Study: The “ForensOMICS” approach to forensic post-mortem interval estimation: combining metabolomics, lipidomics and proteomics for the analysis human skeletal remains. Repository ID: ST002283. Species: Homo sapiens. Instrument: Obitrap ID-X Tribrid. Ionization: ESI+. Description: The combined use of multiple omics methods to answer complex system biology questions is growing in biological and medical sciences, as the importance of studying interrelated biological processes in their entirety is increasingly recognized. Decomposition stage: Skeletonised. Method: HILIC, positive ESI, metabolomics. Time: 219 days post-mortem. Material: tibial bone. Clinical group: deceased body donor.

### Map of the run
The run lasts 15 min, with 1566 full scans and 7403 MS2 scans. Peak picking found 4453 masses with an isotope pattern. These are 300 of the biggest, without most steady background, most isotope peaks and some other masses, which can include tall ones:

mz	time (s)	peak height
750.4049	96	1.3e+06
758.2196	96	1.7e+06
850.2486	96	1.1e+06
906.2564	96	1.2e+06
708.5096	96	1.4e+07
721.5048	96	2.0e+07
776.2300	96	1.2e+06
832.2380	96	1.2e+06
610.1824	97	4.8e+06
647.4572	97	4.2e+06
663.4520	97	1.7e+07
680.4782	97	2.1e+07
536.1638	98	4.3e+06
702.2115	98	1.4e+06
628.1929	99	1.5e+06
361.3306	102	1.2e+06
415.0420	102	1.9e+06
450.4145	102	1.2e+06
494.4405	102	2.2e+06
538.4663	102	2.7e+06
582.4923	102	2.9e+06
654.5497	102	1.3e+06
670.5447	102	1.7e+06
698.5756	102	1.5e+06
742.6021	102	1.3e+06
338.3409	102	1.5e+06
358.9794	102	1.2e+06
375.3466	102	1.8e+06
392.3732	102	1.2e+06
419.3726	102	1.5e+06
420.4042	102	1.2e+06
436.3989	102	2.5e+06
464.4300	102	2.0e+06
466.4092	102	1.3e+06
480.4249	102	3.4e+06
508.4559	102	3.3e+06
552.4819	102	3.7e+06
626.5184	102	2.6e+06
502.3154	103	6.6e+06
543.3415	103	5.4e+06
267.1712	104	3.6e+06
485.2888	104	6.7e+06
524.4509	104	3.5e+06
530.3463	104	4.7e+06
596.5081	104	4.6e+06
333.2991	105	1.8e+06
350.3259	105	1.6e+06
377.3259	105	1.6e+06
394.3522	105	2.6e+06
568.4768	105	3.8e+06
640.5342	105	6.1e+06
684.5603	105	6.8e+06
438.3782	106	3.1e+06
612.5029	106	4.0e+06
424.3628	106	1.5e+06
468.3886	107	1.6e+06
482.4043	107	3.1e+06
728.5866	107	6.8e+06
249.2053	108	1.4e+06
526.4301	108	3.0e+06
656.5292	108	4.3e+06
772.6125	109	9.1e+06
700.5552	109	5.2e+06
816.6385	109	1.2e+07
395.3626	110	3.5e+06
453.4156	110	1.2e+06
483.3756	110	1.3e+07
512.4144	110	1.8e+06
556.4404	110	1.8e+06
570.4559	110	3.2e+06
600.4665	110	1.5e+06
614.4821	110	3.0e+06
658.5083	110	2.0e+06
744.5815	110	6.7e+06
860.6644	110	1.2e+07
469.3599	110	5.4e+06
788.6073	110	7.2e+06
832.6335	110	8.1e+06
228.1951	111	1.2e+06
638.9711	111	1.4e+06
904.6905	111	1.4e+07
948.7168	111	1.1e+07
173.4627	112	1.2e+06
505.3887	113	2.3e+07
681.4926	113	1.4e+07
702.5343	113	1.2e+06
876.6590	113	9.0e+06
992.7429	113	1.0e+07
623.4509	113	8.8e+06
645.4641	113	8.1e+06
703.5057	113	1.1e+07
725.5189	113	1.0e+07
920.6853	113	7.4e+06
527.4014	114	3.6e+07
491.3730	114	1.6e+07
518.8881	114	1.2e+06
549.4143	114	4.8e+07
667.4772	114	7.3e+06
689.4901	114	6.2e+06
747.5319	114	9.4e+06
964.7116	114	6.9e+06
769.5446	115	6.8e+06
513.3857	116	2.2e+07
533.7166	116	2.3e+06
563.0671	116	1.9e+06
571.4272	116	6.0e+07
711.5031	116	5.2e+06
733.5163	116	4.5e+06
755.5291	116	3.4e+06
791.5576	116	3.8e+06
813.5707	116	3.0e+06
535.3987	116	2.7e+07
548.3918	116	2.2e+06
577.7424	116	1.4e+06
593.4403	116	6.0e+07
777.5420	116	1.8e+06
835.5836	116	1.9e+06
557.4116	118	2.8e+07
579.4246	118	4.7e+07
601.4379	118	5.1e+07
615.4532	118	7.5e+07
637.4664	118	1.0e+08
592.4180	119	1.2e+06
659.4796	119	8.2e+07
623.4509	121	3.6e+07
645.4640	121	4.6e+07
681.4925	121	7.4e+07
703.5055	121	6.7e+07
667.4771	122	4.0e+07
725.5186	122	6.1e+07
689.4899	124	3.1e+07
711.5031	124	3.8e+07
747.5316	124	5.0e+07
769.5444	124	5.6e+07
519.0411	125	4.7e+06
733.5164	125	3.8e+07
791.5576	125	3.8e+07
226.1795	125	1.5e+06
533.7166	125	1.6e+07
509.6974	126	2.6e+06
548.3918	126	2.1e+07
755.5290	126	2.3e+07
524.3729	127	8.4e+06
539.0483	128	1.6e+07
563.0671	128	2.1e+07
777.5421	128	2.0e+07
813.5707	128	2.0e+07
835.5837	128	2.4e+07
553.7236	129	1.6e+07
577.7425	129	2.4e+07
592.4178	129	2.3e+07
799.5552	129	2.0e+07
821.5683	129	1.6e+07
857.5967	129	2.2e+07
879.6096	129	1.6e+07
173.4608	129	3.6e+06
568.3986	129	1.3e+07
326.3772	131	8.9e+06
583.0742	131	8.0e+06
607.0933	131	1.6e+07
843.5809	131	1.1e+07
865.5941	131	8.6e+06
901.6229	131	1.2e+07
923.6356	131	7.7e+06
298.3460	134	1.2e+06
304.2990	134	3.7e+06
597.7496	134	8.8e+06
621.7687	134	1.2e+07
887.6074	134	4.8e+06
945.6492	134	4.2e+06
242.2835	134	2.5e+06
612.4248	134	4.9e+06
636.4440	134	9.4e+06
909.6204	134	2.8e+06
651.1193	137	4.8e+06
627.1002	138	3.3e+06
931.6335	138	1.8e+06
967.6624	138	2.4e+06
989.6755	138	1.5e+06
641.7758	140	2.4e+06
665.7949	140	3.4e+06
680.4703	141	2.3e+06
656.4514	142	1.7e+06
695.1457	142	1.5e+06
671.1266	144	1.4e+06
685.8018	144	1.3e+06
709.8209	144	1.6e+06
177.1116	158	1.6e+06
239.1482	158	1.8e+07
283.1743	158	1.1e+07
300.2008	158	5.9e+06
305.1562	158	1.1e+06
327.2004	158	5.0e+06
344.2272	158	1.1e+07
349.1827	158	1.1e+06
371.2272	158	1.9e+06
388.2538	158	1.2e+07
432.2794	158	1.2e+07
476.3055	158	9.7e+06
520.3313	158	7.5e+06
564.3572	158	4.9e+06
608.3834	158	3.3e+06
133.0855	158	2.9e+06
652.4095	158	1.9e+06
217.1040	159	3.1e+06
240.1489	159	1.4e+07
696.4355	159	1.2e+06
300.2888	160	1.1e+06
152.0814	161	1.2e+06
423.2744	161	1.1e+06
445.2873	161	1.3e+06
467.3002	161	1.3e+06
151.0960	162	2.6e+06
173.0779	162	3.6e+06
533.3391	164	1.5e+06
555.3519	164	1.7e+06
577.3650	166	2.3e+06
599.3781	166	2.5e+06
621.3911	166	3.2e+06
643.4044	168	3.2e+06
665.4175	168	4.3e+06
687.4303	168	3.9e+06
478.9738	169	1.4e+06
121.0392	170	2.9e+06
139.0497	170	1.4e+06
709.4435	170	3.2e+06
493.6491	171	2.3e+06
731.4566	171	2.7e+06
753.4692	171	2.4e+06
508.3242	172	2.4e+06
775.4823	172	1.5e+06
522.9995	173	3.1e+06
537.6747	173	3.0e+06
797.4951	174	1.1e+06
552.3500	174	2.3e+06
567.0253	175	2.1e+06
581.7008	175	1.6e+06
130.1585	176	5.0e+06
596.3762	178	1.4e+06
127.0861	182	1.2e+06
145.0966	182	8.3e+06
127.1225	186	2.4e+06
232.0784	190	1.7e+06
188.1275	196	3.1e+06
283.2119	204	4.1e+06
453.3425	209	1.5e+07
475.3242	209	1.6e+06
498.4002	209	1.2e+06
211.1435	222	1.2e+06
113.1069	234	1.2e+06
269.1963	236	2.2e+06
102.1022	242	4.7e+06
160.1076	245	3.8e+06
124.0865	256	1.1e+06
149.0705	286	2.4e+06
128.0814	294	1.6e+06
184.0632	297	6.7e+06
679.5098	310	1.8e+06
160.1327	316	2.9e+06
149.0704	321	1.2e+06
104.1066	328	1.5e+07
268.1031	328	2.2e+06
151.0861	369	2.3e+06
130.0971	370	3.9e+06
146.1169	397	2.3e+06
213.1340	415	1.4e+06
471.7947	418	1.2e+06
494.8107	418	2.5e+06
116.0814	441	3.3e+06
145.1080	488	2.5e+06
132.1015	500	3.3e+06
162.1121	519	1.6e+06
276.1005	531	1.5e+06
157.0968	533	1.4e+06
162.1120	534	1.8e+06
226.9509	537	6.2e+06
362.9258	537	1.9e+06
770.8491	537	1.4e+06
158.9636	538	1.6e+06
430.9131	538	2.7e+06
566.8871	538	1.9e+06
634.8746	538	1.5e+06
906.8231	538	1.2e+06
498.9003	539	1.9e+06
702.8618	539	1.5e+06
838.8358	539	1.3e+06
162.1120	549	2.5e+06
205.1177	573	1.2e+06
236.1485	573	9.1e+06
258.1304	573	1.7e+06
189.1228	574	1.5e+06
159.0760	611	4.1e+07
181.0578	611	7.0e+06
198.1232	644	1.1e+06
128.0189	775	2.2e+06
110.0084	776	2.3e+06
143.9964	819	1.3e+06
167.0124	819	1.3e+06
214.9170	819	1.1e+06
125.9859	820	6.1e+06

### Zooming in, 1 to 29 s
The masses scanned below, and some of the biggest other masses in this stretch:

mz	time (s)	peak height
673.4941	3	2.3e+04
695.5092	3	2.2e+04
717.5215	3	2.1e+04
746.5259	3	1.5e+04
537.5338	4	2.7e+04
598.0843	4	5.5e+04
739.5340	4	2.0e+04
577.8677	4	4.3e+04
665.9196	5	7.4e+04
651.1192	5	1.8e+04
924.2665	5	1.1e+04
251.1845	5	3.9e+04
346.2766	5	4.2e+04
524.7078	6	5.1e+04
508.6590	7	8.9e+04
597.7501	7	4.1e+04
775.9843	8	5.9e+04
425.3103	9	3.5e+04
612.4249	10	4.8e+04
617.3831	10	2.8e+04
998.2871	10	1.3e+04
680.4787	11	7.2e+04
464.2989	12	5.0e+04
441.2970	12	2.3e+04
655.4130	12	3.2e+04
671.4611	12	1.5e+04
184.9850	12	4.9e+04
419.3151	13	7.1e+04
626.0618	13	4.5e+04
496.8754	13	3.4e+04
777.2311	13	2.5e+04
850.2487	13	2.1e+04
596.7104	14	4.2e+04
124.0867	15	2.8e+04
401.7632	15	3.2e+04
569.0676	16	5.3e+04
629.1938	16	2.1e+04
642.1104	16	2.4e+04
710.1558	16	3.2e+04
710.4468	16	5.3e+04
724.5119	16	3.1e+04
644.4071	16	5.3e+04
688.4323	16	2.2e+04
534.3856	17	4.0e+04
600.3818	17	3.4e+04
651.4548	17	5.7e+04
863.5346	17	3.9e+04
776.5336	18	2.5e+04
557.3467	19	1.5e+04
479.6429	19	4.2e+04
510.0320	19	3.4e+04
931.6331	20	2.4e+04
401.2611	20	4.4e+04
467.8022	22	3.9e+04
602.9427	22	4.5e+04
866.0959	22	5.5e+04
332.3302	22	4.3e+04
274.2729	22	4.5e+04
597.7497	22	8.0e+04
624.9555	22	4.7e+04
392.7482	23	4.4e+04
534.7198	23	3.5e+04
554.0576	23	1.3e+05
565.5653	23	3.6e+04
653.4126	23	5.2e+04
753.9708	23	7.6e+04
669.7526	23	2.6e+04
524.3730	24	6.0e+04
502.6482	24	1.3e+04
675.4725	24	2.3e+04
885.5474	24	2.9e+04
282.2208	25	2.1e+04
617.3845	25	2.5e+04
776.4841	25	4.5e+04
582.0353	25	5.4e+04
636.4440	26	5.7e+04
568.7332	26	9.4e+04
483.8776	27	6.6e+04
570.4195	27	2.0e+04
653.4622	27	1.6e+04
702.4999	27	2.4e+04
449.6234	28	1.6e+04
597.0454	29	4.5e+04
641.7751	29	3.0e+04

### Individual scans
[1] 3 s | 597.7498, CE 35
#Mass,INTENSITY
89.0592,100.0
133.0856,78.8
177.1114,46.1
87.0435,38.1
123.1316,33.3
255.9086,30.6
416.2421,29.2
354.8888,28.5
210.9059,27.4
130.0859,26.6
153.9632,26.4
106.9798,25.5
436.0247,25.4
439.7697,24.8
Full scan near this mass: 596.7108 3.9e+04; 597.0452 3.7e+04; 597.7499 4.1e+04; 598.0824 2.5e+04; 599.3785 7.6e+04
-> No confident match or formula. The spectrum may be mixed.

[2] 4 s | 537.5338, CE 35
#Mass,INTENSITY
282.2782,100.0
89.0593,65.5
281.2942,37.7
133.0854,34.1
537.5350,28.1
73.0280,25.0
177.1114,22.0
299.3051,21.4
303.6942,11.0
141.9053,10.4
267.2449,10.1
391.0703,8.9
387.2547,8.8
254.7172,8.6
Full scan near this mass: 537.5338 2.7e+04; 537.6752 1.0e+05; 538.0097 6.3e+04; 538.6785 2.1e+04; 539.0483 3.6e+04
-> Tentative composition C34H69N2O2+. This spectrum alone may not be enough to confirm it. Estimated probability 0.77. The spectrum may be mixed.
Structure candidates for C34H68N2O2 [M+H]+, most likely first:
- 0.48 N-[2-(hexadecanoylamino)ethyl]hexadecanamide, CCCCCCCCCCCCCCCC(=O)NCCNC(=O)CCCCCCCCCCCCCCC
- 0.03 2-hexyl-N-[2-(2-hexyldecanoylamino)ethyl]decanamide, CCCCCCCCC(CCCCCC)C(=O)NCCNC(=O)C(CCCCCC)CCCCCCCC
- 0.49 not listed
Fragment ions:
- 73.0280 C3H5O2+
- 281.2942 C18H37N2+
- 282.2782 C18H36NO+
- 299.3051 C18H39N2O+
- 537.5350 C34H69N2O2+ (precursor)

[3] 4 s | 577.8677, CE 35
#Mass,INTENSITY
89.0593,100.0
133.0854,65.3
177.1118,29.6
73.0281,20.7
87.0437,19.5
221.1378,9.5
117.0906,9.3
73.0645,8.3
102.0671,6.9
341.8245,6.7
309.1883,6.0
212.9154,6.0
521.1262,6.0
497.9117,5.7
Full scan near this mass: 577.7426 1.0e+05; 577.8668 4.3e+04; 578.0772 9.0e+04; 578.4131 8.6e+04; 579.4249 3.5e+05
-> Not annotated. The spectrum may be mixed.

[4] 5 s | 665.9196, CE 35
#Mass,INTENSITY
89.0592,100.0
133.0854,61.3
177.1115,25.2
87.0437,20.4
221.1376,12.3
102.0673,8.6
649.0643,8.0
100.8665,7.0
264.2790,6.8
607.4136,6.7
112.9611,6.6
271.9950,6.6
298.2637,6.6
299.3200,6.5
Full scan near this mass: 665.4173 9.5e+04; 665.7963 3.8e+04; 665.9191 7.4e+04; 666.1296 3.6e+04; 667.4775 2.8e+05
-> No confident match or formula. The spectrum may be mixed.

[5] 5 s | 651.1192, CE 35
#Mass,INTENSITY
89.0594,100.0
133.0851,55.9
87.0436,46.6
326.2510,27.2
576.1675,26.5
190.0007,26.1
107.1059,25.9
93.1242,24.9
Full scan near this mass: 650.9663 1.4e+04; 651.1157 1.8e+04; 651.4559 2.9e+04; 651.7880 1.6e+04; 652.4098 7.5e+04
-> Unknown. The spectrum may be mixed.

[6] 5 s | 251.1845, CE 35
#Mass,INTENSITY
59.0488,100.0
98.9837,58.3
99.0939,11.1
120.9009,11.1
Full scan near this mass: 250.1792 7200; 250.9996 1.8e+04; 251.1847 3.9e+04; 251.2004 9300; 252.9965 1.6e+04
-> Tentative composition C12H27O5+. Estimated probability 0.64.
Structure candidates for C12H26O5 [M+H]+, most likely first:
- 0.40 Tetrapropylene glycol, CC(O)COC(C)COC(C)COC(C)CO
- 0.60 not listed
Fragment ions:
- 59.0488 C3H7O+

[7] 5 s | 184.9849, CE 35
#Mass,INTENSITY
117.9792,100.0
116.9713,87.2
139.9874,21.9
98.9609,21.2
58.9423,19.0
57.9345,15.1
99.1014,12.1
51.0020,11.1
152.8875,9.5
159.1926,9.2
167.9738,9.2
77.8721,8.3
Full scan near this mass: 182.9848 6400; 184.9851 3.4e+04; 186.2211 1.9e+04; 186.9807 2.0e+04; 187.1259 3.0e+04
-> Likely inorganic or metal-containing ion. Estimated probability 0.80.

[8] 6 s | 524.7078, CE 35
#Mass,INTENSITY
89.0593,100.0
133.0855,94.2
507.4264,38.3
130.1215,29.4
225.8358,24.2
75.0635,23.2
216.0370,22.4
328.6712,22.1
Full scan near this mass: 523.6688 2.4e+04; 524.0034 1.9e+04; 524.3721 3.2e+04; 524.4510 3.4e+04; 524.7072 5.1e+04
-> No annotation. The spectrum may be mixed.

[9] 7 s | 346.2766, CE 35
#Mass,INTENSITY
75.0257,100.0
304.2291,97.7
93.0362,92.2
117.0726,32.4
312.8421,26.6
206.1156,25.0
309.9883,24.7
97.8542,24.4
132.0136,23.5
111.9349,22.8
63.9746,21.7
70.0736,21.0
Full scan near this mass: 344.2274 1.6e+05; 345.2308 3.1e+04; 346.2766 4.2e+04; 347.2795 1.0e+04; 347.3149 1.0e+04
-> Precursor loses C3H6 to 304.2291. Ranked ion formulas (unconfirmed): C19H40NO2S+ 0.13.

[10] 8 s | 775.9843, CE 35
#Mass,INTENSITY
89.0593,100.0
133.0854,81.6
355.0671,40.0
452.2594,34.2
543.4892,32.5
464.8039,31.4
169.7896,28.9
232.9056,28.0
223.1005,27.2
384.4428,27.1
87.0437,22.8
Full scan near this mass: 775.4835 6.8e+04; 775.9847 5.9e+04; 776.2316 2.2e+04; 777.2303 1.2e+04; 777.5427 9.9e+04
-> No annotation. The spectrum may be mixed.

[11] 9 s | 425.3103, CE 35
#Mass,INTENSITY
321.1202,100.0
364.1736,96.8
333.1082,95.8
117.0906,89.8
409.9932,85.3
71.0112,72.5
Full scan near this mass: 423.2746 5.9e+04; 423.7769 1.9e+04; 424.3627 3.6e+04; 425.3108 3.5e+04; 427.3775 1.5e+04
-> Tentative composition C21H45O8+. This scan alone may not settle the call. Much of the strong signal is not assigned to this ion.

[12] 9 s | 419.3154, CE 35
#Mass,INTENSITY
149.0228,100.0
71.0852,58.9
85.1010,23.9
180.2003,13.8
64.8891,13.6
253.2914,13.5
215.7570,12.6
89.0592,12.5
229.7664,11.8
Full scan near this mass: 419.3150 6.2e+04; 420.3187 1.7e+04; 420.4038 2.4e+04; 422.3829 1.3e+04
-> Likely Diisononyl phthalate, CC(C)CCCCCCOC(=O)c1ccccc1C(=O)OCCCCCCC(C)C or a close isomer (C26H42O4, [M+H]+). Estimated probability 0.80. Class: Benzene and substituted derivatives.
Structure candidates for C26H42O4 [M+H]+, most likely first:
- 0.33 Diisononyl phthalate, CC(C)CCCCCCOC(=O)c1ccccc1C(=O)OCCCCCCC(C)C
- 0.09 Bis(3,5,5-trimethylhexyl) phthalate, CC(CCOC(=O)c1ccccc1C(=O)OCCC(C)CC(C)(C)C)CC(C)(C)C
- 0.05 bis(2,4-dimethylheptyl) benzene-1,2-dicarboxylate, CCCC(C)CC(C)COC(=O)c1ccccc1C(=O)OCC(C)CC(C)CCC
- 0.04 Dinonyl phthalate, CCCCCCCCCOC(=O)c1ccccc1C(=O)OCCCCCCCCC
- 0.49 not listed
Fragment ions:
- 71.0852 C5H11+
- 85.1010 C6H13+
- 149.0228 C8H5O3+

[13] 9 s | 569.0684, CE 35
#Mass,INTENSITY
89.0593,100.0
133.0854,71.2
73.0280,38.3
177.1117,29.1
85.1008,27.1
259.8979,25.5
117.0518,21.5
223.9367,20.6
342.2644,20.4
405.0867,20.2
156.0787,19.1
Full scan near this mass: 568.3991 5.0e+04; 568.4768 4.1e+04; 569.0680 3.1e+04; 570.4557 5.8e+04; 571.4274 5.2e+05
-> No confident match or formula. The spectrum may be mixed.

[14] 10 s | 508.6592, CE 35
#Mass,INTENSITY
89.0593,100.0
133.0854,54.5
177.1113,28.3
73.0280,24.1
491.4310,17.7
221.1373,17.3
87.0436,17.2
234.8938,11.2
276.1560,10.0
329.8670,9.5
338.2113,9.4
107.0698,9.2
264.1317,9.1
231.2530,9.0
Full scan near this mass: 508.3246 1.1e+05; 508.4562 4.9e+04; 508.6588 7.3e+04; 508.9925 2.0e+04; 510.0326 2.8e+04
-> Unknown. The spectrum may be mixed.

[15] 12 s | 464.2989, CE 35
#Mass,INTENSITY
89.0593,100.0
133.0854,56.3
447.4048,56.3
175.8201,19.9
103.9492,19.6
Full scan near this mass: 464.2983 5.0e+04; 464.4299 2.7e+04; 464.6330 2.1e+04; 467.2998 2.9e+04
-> Tentative composition C26H42NO6+. Estimated probability 0.79.

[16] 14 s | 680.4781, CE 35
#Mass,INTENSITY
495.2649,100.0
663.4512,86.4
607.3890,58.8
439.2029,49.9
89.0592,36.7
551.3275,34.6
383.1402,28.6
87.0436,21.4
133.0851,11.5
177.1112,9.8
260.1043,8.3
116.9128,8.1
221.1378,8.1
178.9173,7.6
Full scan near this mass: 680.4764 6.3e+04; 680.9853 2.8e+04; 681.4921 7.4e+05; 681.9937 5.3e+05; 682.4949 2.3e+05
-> [M+NH4]+ of C42H63O4P; best candidate, uncertain: Tris(2,4-di-tert-butylphenyl)phosphate, CC(C)(C)c1ccc(OP(=O)(Oc2ccc(C(C)(C)C)cc2C(C)(C)C)Oc2ccc(C(C)(C)C)cc2C(C)(C)C)c(C(C)(C)C)c1. Estimated probability 0.51. Class: Organic phosphoric acids and derivatives.
Structure candidates for C42H63O4P [M+NH4]+, most likely first:
- 0.51 Tris(2,4-di-tert-butylphenyl)phosphate, CC(C)(C)c1ccc(OP(=O)(Oc2ccc(C(C)(C)C)cc2C(C)(C)C)Oc2ccc(C(C)(C)C)cc2C(C)(C)C)c(C(C)(C)C)c1
- 0.49 not listed
Fragment ions:
- 260.1043 C11H19NO4P+
- 495.2649 C30H40O4P+
- 551.3275 C34H48O4P+
- 607.3890 C38H56O4P+ (C4H11N lost)
- 663.4512 C42H64O4P+ (NH3 lost)

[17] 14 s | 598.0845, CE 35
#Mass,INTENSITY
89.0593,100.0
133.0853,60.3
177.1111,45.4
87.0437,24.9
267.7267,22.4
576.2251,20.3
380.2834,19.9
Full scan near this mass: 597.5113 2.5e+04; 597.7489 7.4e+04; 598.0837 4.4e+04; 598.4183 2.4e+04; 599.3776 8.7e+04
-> Ranked ion formulas (unconfirmed): C18H25NNaO20+ 0.28. The spectrum may be mixed.

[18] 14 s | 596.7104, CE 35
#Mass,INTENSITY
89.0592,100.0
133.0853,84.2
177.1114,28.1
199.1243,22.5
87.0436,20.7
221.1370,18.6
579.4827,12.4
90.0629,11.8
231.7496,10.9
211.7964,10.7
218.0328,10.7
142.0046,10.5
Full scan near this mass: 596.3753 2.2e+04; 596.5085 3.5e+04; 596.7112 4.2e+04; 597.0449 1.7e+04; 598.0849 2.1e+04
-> Unassigned. The spectrum may be mixed.

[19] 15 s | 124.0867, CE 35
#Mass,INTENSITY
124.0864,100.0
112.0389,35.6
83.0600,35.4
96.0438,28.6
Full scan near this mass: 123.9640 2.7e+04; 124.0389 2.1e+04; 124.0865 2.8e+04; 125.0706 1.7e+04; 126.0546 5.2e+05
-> Tentative composition C6H10N3+. This spectrum alone may not be enough to confirm it. The spectrum may be mixed.

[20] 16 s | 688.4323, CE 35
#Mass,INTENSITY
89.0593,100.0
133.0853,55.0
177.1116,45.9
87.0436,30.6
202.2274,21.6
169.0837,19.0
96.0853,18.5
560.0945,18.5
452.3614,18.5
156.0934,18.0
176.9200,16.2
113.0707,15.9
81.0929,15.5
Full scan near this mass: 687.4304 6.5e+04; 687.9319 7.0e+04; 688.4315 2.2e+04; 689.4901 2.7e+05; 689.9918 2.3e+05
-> No annotation. The spectrum may be mixed.

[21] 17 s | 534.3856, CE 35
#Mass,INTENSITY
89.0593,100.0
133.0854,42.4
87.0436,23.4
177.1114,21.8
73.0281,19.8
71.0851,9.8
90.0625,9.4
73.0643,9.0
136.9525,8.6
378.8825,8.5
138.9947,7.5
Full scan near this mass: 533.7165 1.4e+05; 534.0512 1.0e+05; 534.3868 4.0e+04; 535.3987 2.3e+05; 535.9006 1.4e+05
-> Unknown. The spectrum may be mixed.

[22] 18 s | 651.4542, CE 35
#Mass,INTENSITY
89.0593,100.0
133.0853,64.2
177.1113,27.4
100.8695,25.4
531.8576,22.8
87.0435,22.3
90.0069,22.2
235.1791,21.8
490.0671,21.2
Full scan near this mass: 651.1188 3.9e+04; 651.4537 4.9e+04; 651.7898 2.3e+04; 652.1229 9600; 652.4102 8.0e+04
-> Not annotated. The spectrum may be mixed.

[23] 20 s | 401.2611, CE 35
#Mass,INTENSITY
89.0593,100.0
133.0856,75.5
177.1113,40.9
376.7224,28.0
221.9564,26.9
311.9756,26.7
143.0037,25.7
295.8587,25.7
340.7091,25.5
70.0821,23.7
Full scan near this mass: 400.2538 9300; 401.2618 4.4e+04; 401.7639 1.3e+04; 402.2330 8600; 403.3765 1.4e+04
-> Unassigned.

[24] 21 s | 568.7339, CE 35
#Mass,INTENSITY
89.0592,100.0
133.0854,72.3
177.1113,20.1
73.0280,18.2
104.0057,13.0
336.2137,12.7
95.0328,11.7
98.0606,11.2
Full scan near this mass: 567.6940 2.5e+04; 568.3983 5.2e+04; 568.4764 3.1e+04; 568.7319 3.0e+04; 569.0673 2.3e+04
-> Unassigned. The spectrum may be mixed.

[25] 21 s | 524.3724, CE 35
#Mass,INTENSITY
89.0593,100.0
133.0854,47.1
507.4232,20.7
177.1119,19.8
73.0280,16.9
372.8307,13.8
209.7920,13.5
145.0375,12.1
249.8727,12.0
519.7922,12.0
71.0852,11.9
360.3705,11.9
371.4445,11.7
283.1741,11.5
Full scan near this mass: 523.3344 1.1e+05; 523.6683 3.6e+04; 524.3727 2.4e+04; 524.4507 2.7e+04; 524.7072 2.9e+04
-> Unknown. The spectrum may be mixed.

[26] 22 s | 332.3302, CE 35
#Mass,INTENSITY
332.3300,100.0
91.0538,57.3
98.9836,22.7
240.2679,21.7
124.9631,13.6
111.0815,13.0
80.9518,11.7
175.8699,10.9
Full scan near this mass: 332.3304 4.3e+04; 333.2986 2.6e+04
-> Likely Benzyl-dimethyl-tetradecylammonium, CCCCCCCCCCCCCC[N+](C)(C)Cc1ccccc1 or a close isomer (C23H42N, [M]+). This scan alone may not settle the call. Estimated probability 0.87.
Structure candidates, most likely first:
- 0.35 Benzyl-dimethyl-tetradecylammonium, CCCCCCCCCCCCCC[N+](C)(C)Cc1ccccc1 as [M]+
- 0.04 N-benzylhexadecan-1-amine, CCCCCCCCCCCCCCCCNCc1ccccc1 as [M+H]+
- 0.03 Piptamine(antibiotic), CCCCCCCCCCCCCCCN(C)Cc1ccccc1 as [M+H]+
- 0.58 not listed
Fragment ions:
- 91.0538 C7H7+
- 240.2679 C16H34N+ (C7H8 lost)
- 332.3300 C23H42N+ (precursor)

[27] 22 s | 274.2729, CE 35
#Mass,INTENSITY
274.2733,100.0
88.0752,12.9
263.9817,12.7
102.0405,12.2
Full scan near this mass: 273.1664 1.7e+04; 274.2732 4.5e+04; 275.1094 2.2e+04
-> Tentative composition C16H36NO2+.

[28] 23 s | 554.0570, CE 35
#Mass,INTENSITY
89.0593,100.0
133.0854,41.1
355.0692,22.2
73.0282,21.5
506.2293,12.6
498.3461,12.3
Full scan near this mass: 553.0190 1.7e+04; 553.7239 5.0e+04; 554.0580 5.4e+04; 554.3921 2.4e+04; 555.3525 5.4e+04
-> Unknown. The spectrum may be mixed.

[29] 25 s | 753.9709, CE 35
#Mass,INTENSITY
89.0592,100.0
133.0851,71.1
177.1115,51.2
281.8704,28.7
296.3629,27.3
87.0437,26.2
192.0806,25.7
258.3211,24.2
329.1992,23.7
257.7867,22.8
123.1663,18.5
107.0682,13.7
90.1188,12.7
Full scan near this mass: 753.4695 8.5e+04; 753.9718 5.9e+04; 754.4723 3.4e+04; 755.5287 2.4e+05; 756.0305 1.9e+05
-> Unassigned. The spectrum may be mixed.

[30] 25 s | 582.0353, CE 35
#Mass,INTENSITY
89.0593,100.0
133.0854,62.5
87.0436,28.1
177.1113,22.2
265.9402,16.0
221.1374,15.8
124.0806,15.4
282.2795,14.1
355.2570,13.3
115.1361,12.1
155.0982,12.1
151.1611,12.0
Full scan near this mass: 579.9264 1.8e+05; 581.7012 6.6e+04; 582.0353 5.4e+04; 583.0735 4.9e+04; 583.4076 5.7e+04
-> Not annotated. The spectrum may be mixed.

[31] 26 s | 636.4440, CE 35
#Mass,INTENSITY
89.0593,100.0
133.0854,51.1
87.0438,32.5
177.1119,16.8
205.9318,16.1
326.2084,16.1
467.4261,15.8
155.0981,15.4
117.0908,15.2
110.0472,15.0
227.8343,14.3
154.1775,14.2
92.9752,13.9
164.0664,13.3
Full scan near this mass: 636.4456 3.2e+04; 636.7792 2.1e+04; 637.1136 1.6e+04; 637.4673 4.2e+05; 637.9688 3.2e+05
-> Tentative composition C36H62NO8+. This scan alone may not settle the call. Estimated probability 0.69.
Fragment ions:
- 87.0438 C4H7O2+
- 117.0908 C6H13O2+

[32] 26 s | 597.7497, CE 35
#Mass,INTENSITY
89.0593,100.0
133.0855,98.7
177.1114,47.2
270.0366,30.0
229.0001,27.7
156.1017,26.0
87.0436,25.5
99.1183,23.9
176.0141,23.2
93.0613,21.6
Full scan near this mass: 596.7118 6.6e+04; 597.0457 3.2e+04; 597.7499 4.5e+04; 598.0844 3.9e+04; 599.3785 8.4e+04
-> Unassigned. The spectrum may be mixed.

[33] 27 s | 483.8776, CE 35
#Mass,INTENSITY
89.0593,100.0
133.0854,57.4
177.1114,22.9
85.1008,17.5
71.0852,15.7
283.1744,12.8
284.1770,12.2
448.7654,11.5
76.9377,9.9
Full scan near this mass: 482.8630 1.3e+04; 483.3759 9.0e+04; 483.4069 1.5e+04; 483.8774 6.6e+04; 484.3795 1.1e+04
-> Unknown. The spectrum may be mixed.

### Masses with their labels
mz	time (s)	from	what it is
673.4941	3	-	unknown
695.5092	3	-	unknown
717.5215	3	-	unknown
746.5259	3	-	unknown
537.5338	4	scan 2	tentatively C34H69N2O2+ (the spectrum may be mixed)
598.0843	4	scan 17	unknown
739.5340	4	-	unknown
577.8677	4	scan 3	unknown
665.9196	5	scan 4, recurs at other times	unknown (perhaps background, or a peak's tail)
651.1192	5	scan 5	unknown
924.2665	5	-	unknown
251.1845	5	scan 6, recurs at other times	tentatively C12H27O5+ (perhaps background, or a peak's tail)
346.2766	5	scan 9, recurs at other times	unknown (perhaps background, or a peak's tail)
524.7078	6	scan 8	unknown
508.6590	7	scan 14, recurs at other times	unknown (perhaps background, or a peak's tail)
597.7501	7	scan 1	unknown
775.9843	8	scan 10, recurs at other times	unknown (perhaps background, or a peak's tail)
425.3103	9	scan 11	tentatively C21H45O8+ (the spectrum may be mixed)
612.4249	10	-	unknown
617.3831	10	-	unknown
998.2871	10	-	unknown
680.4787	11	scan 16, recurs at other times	tentatively Tris(2,4-di-tert-butylphenyl)phosphate, C42H63O4P [M+NH4]+, usually a lab contaminant (perhaps background, or a peak's tail)
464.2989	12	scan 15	tentatively C26H42NO6+
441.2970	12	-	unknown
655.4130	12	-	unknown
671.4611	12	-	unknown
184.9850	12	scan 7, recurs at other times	probably an inorganic or metal-containing ion (perhaps background, or a peak's tail)
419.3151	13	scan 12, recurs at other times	likely Diisononyl phthalate or an isomer, C26H42O4 [M+H]+, usually a lab contaminant (perhaps background, or a peak's tail)
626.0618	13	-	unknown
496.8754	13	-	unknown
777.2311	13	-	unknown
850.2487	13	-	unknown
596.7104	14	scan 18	unknown
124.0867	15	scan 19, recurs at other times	tentatively C6H10N3+ (the spectrum may be mixed) (perhaps background, or a peak's tail)
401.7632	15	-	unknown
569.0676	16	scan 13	unknown
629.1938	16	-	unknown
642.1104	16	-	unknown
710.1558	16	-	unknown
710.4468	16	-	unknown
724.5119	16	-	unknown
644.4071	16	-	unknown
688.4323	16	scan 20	unknown
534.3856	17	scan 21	unknown
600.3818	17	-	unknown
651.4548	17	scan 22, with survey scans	probably an isotope peak of 651.1195
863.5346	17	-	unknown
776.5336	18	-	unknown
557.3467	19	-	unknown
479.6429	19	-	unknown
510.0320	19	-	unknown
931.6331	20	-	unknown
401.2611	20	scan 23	unknown
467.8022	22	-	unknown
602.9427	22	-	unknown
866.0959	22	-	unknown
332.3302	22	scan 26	likely Benzyl-dimethyl-tetradecylammonium or an isomer, C23H42N [M]+, usually a lab contaminant
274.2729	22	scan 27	tentatively C16H36NO2+
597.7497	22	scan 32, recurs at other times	unknown (perhaps background, or a peak's tail)
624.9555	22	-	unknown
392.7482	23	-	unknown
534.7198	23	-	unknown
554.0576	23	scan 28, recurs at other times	unknown (perhaps background, or a peak's tail)
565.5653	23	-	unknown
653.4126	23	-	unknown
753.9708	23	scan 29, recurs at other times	unknown (perhaps background, or a peak's tail)
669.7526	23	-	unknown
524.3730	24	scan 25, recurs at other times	unknown (perhaps background, or a peak's tail)
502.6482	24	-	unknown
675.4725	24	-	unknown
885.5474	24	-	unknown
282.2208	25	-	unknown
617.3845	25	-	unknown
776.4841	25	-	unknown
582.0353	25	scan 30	unknown
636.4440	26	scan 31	tentatively C36H62NO8+
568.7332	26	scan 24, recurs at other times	unknown (perhaps background, or a peak's tail)
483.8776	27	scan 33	unknown
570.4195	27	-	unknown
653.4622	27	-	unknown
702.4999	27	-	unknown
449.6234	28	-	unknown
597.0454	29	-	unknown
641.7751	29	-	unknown